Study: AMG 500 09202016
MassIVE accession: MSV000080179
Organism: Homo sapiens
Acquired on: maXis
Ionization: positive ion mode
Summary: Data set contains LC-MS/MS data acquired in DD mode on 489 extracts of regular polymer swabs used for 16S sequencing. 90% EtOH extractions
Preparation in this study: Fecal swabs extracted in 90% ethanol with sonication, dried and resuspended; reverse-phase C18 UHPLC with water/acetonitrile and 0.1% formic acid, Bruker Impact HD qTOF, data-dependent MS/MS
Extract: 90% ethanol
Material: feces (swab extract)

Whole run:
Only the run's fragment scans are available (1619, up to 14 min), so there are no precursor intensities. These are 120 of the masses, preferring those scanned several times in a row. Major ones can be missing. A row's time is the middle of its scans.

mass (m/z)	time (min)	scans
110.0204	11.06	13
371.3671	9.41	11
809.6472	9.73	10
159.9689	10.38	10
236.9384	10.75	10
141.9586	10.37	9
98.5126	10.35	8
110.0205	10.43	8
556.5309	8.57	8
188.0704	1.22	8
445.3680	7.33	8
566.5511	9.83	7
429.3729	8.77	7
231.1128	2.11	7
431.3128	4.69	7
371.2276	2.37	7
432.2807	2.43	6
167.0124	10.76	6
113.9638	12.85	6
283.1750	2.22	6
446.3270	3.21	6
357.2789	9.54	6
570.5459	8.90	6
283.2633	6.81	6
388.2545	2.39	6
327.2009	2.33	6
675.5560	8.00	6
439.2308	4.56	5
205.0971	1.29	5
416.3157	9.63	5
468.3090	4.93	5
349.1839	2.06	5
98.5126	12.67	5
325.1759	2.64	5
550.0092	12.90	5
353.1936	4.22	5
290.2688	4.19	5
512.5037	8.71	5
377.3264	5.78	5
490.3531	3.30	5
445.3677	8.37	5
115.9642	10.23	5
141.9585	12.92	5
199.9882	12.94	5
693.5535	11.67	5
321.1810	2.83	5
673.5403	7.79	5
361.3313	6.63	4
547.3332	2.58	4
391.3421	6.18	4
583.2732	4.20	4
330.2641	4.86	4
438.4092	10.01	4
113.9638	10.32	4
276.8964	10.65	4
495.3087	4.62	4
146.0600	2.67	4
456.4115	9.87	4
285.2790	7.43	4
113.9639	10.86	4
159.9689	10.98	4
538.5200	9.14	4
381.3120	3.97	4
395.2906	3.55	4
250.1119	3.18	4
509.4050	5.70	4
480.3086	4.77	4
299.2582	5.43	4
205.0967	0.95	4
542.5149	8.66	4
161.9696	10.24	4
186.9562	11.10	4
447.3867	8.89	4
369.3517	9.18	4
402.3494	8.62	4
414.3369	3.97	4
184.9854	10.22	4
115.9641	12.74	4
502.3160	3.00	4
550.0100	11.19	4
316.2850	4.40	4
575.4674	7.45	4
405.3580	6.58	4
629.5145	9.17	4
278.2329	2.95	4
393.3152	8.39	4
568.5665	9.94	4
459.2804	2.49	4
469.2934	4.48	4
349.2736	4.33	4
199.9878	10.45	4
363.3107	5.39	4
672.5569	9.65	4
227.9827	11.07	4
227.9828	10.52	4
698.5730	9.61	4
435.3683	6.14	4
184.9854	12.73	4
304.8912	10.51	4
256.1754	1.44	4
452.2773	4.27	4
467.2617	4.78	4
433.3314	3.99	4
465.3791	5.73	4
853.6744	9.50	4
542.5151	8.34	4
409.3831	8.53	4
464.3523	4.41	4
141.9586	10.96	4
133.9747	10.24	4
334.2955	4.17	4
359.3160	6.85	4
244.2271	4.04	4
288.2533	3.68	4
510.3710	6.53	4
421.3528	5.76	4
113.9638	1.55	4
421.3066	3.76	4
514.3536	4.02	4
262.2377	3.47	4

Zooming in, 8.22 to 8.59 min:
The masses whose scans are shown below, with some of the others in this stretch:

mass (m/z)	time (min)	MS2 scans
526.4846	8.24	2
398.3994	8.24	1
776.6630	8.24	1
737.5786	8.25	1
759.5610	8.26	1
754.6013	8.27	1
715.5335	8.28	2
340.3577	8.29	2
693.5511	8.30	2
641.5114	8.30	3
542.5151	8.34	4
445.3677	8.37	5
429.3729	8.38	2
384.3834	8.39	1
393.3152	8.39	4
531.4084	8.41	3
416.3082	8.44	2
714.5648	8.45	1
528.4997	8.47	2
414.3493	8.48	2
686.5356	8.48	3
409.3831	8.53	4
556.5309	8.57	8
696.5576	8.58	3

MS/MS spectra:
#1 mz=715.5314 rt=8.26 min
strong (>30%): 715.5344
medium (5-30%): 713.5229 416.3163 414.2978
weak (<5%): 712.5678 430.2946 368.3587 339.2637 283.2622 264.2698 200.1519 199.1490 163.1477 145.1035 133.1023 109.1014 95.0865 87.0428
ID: Tentative composition C38H76NaO10+. Another ion of the same compound would help confirm this.

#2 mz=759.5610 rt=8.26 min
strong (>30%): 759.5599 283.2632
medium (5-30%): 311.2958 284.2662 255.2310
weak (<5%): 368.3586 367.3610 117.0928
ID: Likely formula C40H80O11 ([M+Na]+, ion C40H80NaO11+). Another ion of the same compound would help confirm this. Estimated probability 0.77.
Fragment ions:
  255.2310 C16H31O2+
  283.2632 C18H35O2+
  759.5599 C40H80NaO11+ (precursor)

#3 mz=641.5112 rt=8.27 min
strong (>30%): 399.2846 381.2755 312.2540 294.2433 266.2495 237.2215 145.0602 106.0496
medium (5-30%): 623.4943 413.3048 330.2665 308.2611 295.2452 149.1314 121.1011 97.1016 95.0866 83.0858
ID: Likely formula C36H68N2O7 ([M+H]+, ion C36H69N2O7+). Estimated probability 0.98. Likely class: Carboxylic acids and derivatives.
Structure candidates for C36H68N2O7 [M+H]+, most likely first:
  CC(C)CCCCCCCCCCCC(=O)OC(CCCCCCCCCCC(C)C)CC(=O)NCC(=O)NC(CO)C(=O)O: 0.13
  NAGlySer 15:0/16:0, CCCCCCCCCCCCCCC(=O)OC(CCCCCCCC)CCCCCCC(=O)NCC(=O)NC(CO)C(=O)O: 0.11
  Topostin D (D640), CCCCCCCCCCCCCC(CC(=O)NCC(=O)NC(CO)C(=O)O)OC(=O)CCCCCCCCCCCC(C)C: 0.09
  none of these: 0.67
Fragment ions:
  83.0858 C6H11+
  97.1016 C7H13+
  106.0496 C3H8NO3+
  121.1011 C9H13+
  145.0602 C5H9N2O3+
  237.2215 C16H29O+
  294.2433 C18H32NO2+
  312.2540 C18H34NO3+
  330.2665 C21H34N2O+•
  381.2755 C21H37N2O4+
  399.2846 C21H39N2O5+

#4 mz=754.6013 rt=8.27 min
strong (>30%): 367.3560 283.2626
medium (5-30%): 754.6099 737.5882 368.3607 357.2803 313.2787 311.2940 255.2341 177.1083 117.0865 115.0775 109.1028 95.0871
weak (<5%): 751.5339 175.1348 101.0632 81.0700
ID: Tentative composition C47H80NO6+. A better scan would help confirm this. Estimated probability 0.69.
Fragment ions:
  81.0700 C6H9+
  283.2626 C18H35O2+
  311.2940 C20H39O2+
  367.3560 C24H47O2+

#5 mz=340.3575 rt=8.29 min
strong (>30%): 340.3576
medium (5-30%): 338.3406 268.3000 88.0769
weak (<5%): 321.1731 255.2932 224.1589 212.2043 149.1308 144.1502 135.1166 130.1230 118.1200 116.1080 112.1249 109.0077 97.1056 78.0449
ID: Tentative composition C22H46NO+.

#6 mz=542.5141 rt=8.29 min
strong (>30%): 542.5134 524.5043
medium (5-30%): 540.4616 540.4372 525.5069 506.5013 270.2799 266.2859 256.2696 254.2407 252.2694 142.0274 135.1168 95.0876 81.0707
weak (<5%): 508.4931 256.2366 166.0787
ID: A weak lead: Cer 33:0;O3, C33H67NO4, [M+H]+. A better scan would help confirm this. Estimated probability 0.69.
Fragment ions:
  81.0707 C6H9+
  135.1168 C10H15+
  252.2694 C17H34N+
  270.2799 C17H36NO+
  524.5043 C33H66NO3+ (H2O lost)
  542.5134 C33H68NO4+ (precursor)

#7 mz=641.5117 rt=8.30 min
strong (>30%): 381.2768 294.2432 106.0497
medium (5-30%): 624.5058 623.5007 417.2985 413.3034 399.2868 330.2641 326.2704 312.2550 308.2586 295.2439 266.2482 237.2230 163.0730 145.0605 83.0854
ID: Likely formula C36H68N2O7 ([M+H]+, ion C36H69N2O7+). Estimated probability 0.96.
Structure candidates for C36H68N2O7 [M+H]+, most likely first:
  Topostin D (D640), CCCCCCCCCCCCCC(CC(=O)NCC(=O)NC(CO)C(=O)O)OC(=O)CCCCCCCCCCCC(C)C: 0.14
  CC(C)CCCCCCCCCCCC(=O)OC(CCCCCCCCCCC(C)C)CC(=O)NCC(=O)NC(CO)C(=O)O: 0.14
  NAGlySer 15:0/16:0, CCCCCCCCCCCCCCC(=O)OC(CCCCCCCC)CCCCCCC(=O)NCC(=O)NC(CO)C(=O)O: 0.04
  none of these: 0.68
Fragment ions:
  83.0854 C6H11+
  106.0497 C3H8NO3+
  145.0605 C5H9N2O3+
  266.2482 C17H32NO+
  294.2432 C18H32NO2+
  308.2586 C19H34NO2+
  312.2550 C21H32N2+•
  326.2704 C22H34N2+•
  330.2641 C18H36NO4+
  623.5007 C36H67N2O6+ (H2O lost)
  624.5058 C36H68N2O6+•

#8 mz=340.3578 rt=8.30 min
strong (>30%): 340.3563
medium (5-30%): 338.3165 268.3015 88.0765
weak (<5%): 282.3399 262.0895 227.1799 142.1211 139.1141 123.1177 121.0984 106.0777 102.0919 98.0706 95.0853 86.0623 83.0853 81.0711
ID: Tentative composition C22H46NO+. A better scan would help confirm this.

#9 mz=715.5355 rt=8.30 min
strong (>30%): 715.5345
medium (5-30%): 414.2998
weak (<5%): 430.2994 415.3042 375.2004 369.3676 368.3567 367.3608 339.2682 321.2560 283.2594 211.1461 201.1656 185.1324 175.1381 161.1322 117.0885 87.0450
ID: Tentative composition C38H76NaO10+. Another ion of the same compound would help confirm this.

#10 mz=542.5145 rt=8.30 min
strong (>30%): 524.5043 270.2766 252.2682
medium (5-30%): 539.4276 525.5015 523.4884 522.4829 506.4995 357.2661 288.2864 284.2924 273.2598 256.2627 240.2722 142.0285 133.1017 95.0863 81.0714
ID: Likely the lipid Cer 33:0;O3 (C33H67NO4, [M+H]+). Estimated probability 0.75.
Fragment ions:
  95.0863 C7H11+
  133.1017 C10H13+
  252.2682 C17H34N+
  256.2627 C16H34NO+
  524.5043 C33H66NO3+ (H2O lost)

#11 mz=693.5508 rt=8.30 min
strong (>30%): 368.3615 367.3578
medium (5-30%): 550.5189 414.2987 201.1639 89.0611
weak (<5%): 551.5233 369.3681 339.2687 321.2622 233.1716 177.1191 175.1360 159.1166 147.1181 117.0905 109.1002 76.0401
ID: Tentatively CCCCCCCCCCCCCCCCCCCCCC(=O)OCCOCCOCCOCCOCCOCCOCCOCCO or a related isomer (C38H76O10, [M+H]+). A better scan would help confirm this. Estimated probability 0.61.
Fragment ions:
  201.1639 C15H21+
  339.2687 C24H35O+
  367.3578 C24H47O2+

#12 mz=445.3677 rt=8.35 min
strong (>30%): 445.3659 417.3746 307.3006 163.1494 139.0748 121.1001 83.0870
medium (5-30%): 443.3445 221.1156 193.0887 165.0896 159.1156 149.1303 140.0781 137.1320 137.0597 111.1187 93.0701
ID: The ion is C29H49O3+.

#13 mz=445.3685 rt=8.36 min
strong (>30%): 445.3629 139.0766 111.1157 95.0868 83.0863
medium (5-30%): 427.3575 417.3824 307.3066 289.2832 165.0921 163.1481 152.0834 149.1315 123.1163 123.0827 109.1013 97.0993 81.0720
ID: The ion is C29H49O3+. A better scan would help confirm this.

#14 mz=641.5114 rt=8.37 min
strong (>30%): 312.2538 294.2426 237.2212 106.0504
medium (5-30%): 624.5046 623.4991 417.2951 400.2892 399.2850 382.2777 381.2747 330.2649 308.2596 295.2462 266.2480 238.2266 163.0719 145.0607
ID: Likely formula C36H68N2O7 ([M+H]+, ion C36H69N2O7+). Estimated probability 0.99.
Structure candidates for C36H68N2O7 [M+H]+, most likely first:
  Topostin D (D640), CCCCCCCCCCCCCC(CC(=O)NCC(=O)NC(CO)C(=O)O)OC(=O)CCCCCCCCCCCC(C)C: 0.14
  CC(C)CCCCCCCCCCCC(=O)OC(CCCCCCCCCCC(C)C)CC(=O)NCC(=O)NC(CO)C(=O)O: 0.14
  NAGlySer 15:0/16:0, CCCCCCCCCCCCCCC(=O)OC(CCCCCCCC)CCCCCCC(=O)NCC(=O)NC(CO)C(=O)O: 0.04
  none of these: 0.68
Fragment ions:
  106.0504 C3H8NO3+
  145.0607 C5H9N2O3+
  163.0719 C5H11N2O4+
  237.2212 C16H29O+
  266.2480 C17H32NO+
  294.2426 C18H32NO2+
  312.2538 C18H34NO3+
  330.2649 C18H36NO4+
  381.2747 C21H37N2O4+
  399.2850 C21H39N2O5+
  417.2951 C21H41N2O6+
  623.4991 C36H67N2O6+ (H2O lost)

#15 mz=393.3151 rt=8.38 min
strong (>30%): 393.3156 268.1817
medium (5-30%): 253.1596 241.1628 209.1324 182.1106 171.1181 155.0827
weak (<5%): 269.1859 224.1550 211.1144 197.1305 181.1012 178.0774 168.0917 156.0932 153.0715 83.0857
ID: Tentative composition C28H41O+. Estimated probability 0.58.
Structure candidates for C28H40O [M+H]+, most likely first:
  5-butyl-2-[4-(4-heptylphenyl)phenyl]oxane, CCCCCCCc1ccc(-c2ccc(C3CCC(CCCC)CO3)cc2)cc1: 0.07
  2-[4-(4-butylphenyl)phenyl]-5-heptyloxane, CCCCCCCC1CCC(c2ccc(-c3ccc(CCCC)cc3)cc2)OC1: 0.03
  none of these: 0.90
Fragment ions:
  83.0857 C6H11+
  181.1012 C14H13+
  209.1324 C16H17+
  224.1550 C17H20+•
  253.1596 C18H21O+
  268.1817 C19H24O+•
  393.3156 C28H41O+ (precursor)

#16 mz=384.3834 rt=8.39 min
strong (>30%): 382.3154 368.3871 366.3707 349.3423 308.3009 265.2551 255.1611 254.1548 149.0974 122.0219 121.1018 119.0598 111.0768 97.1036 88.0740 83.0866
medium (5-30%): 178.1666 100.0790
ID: Tentative composition C24H50NO2+. Much of the strong signal is not assigned to this ion.

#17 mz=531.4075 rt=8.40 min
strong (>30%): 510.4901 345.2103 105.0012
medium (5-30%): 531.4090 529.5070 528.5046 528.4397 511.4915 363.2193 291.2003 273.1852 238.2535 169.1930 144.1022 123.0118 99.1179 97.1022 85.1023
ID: Likely formula C30H58O5S ([M+H]+, ion C30H59O5S+). A better scan would help confirm this. Estimated probability 0.75.
Structure candidates for C30H58O5S [M+H]+, most likely first:
  Didodecyl 3,3'-sulphinylbispropionate, CCCCCCCCCCCCOC(=O)CC[S+]([O-])CCC(=O)OCCCCCCCCCCCC: 0.19
  CCCCCCCCCCCCOC(=O)CCSCCC(=O)OCCCCCCC(O)CCCCC: 0.04
  none of these: 0.77
Fragment ions:
  105.0012 C3H5O2S+
  123.0118 C3H7O3S+
  273.1852 C18H25O2+
  345.2103 C18H33O4S+
  363.2193 C18H35O5S+
  531.4090 C30H59O5S+ (precursor)

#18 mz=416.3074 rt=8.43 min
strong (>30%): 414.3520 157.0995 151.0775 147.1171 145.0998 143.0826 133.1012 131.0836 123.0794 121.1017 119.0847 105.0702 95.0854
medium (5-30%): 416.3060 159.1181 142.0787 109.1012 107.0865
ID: By mass alone: 147.1171 C11H15+, 133.1012 C10H13+, 121.1017 C9H13+, 109.1012 C8H13+, 105.0702 C8H9+, 95.0854 C7H11+. Formula: undetermined. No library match.

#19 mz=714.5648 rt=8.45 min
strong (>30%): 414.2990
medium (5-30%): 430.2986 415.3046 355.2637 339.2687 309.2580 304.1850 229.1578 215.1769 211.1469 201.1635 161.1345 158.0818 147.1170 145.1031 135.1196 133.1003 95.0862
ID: Likely formula C44H75NO6 ([M+H]+, ion C44H76NO6+). Estimated probability 0.90.
Structure candidates for C44H75NO6 [M+H]+, most likely first:
  CCCCCCCCC=CCCCCCCCC(=O)OC1CCC2(C)C(CCC3C2CC(O)C2(C)C(C(C)CCC(=O)NCC(=O)O)CCC32)C1 (in silico): 0.10
  CCCCCCCCC=CCCCCCCCC(=O)OC1CC2C(CCC3CC(O)CCC32C)C2CCC(C(C)CCC(=O)NCC(=O)O)C12C (in silico): 0.03
  none of these: 0.87
Fragment ions:
  95.0862 C7H11+
  133.1003 C10H13+
  147.1170 C11H15+
  158.0818 C7H12NO3+
  201.1635 C15H21+
  229.1578 C16H21O+
  309.2580 C23H33+
  339.2687 C24H35O+
  355.2637 C24H35O2+
  414.2990 C26H40NO3+

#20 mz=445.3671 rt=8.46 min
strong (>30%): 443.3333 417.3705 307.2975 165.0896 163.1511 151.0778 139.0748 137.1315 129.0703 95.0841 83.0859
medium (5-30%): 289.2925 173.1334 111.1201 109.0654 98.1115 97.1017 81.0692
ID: By mass alone: 129.0703 C10H9+, 97.1017 C7H13+, 83.0859 C6H11+. Formula: undetermined. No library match.

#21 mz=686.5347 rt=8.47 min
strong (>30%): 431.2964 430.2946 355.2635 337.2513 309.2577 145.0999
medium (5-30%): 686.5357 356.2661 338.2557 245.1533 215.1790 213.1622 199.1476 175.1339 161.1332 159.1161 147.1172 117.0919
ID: Likely formula C42H71NO6 ([M+H]+, ion C42H72NO6+). Estimated probability 0.94.
Structure candidates for C42H71NO6 [M+H]+, most likely first:
  CCCCCCCCCCCCCCCC(=O)OC1CCC2(C)C(CCC3C2CC(=O)C2(C)C(C(C)CCC(=O)NCC(=O)O)CCC32)C1 (in silico): 0.21
  none of these: 0.79
Fragment ions:
  117.0919 C6H13O2+
  147.1172 C11H15+
  159.1161 C12H15+
  161.1332 C12H17+
  199.1476 C15H19+
  215.1790 C16H23+
  245.1533 C16H21O2+
  309.2577 C23H33+
  337.2513 C24H33O+
  355.2635 C24H35O2+
  430.2946 C26H40NO4+
  686.5357 C42H72NO6+ (precursor)

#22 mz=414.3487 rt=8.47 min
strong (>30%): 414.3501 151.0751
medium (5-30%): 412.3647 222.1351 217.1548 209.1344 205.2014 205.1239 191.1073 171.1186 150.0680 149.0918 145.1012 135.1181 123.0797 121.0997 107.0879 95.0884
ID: By mass alone: 149.0918 C5H13N2O3+, 145.1012 C11H13+. Formula: undetermined. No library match.

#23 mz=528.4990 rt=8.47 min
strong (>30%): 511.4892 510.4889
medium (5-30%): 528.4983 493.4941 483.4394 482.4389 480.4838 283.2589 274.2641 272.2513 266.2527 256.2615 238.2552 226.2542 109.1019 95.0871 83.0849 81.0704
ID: Likely the lipid Cer 32:0;O3 (C32H65NO4, [M+H]+).

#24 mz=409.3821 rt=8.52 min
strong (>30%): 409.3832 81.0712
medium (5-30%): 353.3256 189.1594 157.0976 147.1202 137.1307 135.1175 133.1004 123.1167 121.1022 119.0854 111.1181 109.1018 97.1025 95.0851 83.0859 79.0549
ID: Tentative composition C30H49+.

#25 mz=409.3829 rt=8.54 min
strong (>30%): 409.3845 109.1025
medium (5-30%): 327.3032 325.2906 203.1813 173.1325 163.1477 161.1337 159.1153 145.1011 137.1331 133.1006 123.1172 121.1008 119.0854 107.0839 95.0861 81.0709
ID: The ion is C30H49+. A better scan would help confirm this.

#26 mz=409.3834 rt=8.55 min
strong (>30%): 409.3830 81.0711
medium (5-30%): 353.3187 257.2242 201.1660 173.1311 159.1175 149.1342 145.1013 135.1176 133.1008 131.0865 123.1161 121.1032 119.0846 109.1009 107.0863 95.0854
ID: The ion is C30H49+. A better scan would help confirm this. Estimated probability 0.94.
Fragment ions:
  95.0854 C7H11+
  107.0863 C8H11+
  109.1009 C8H13+
  119.0846 C9H11+
  123.1161 C9H15+
  133.1008 C10H13+
  135.1176 C10H15+
  145.1013 C11H13+
  159.1175 C12H15+
  409.3830 C30H49+ (precursor)

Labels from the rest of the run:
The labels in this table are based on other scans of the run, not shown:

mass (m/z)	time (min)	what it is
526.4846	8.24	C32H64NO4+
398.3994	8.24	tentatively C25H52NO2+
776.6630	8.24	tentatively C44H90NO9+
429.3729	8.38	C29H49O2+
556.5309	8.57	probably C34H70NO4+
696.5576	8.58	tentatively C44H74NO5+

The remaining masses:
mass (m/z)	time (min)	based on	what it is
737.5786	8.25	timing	probably [M+H]+ of the molecule that gives 759.5610 (C40H80O11)
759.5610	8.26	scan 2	probably C40H80O11 [M+Na]+
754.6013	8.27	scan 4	tentatively C47H80NO6+
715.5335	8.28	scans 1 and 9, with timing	probably [M+Na]+ of the molecule that gives 693.5511 (C38H76O10), usually a lab contaminant
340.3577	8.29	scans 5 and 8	tentatively C22H46NO+
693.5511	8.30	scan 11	tentatively CCCCCCCCCCCCCCCCCCCCCC(=O)OCCOCCOCCOCCOCCOCCOCCOCCO or an isomer, C38H76O10 [M+H]+, usually a lab contaminant
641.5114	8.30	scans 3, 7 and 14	probably C36H68N2O7 [M+H]+
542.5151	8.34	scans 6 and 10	likely Cer 33:0;O3, C33H67NO4 [M+H]+
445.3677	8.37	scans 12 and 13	probably C29H49O3+
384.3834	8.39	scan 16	tentatively C24H50NO2+ (the spectrum may be mixed)
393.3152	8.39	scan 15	tentatively C28H41O+
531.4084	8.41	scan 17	probably C30H58O5S [M+H]+
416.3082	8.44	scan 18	no label
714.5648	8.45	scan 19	probably C44H75NO6 [M+H]+
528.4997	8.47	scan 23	likely Cer 32:0;O3, C32H65NO4 [M+H]+
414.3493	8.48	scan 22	no label
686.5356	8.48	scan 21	probably C42H71NO6 [M+H]+
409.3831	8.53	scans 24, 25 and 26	tentatively C30H49+

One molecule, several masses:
- At 8.26 min, 2 masses probably come from one molecule, C40H80O11: 759.5610 [M+Na]+ and 737.5786 [M+H]+.
- At 8.30 min, 2 masses probably come from one molecule, tentatively CCCCCCCCCCCCCCCCCCCCCC(=O)OCCOCCOCCOCCOCCOCCOCCOCCO or an isomer (C38H76O10), usually a lab contaminant: 693.5511 [M+H]+ and 715.5335 [M+Na]+.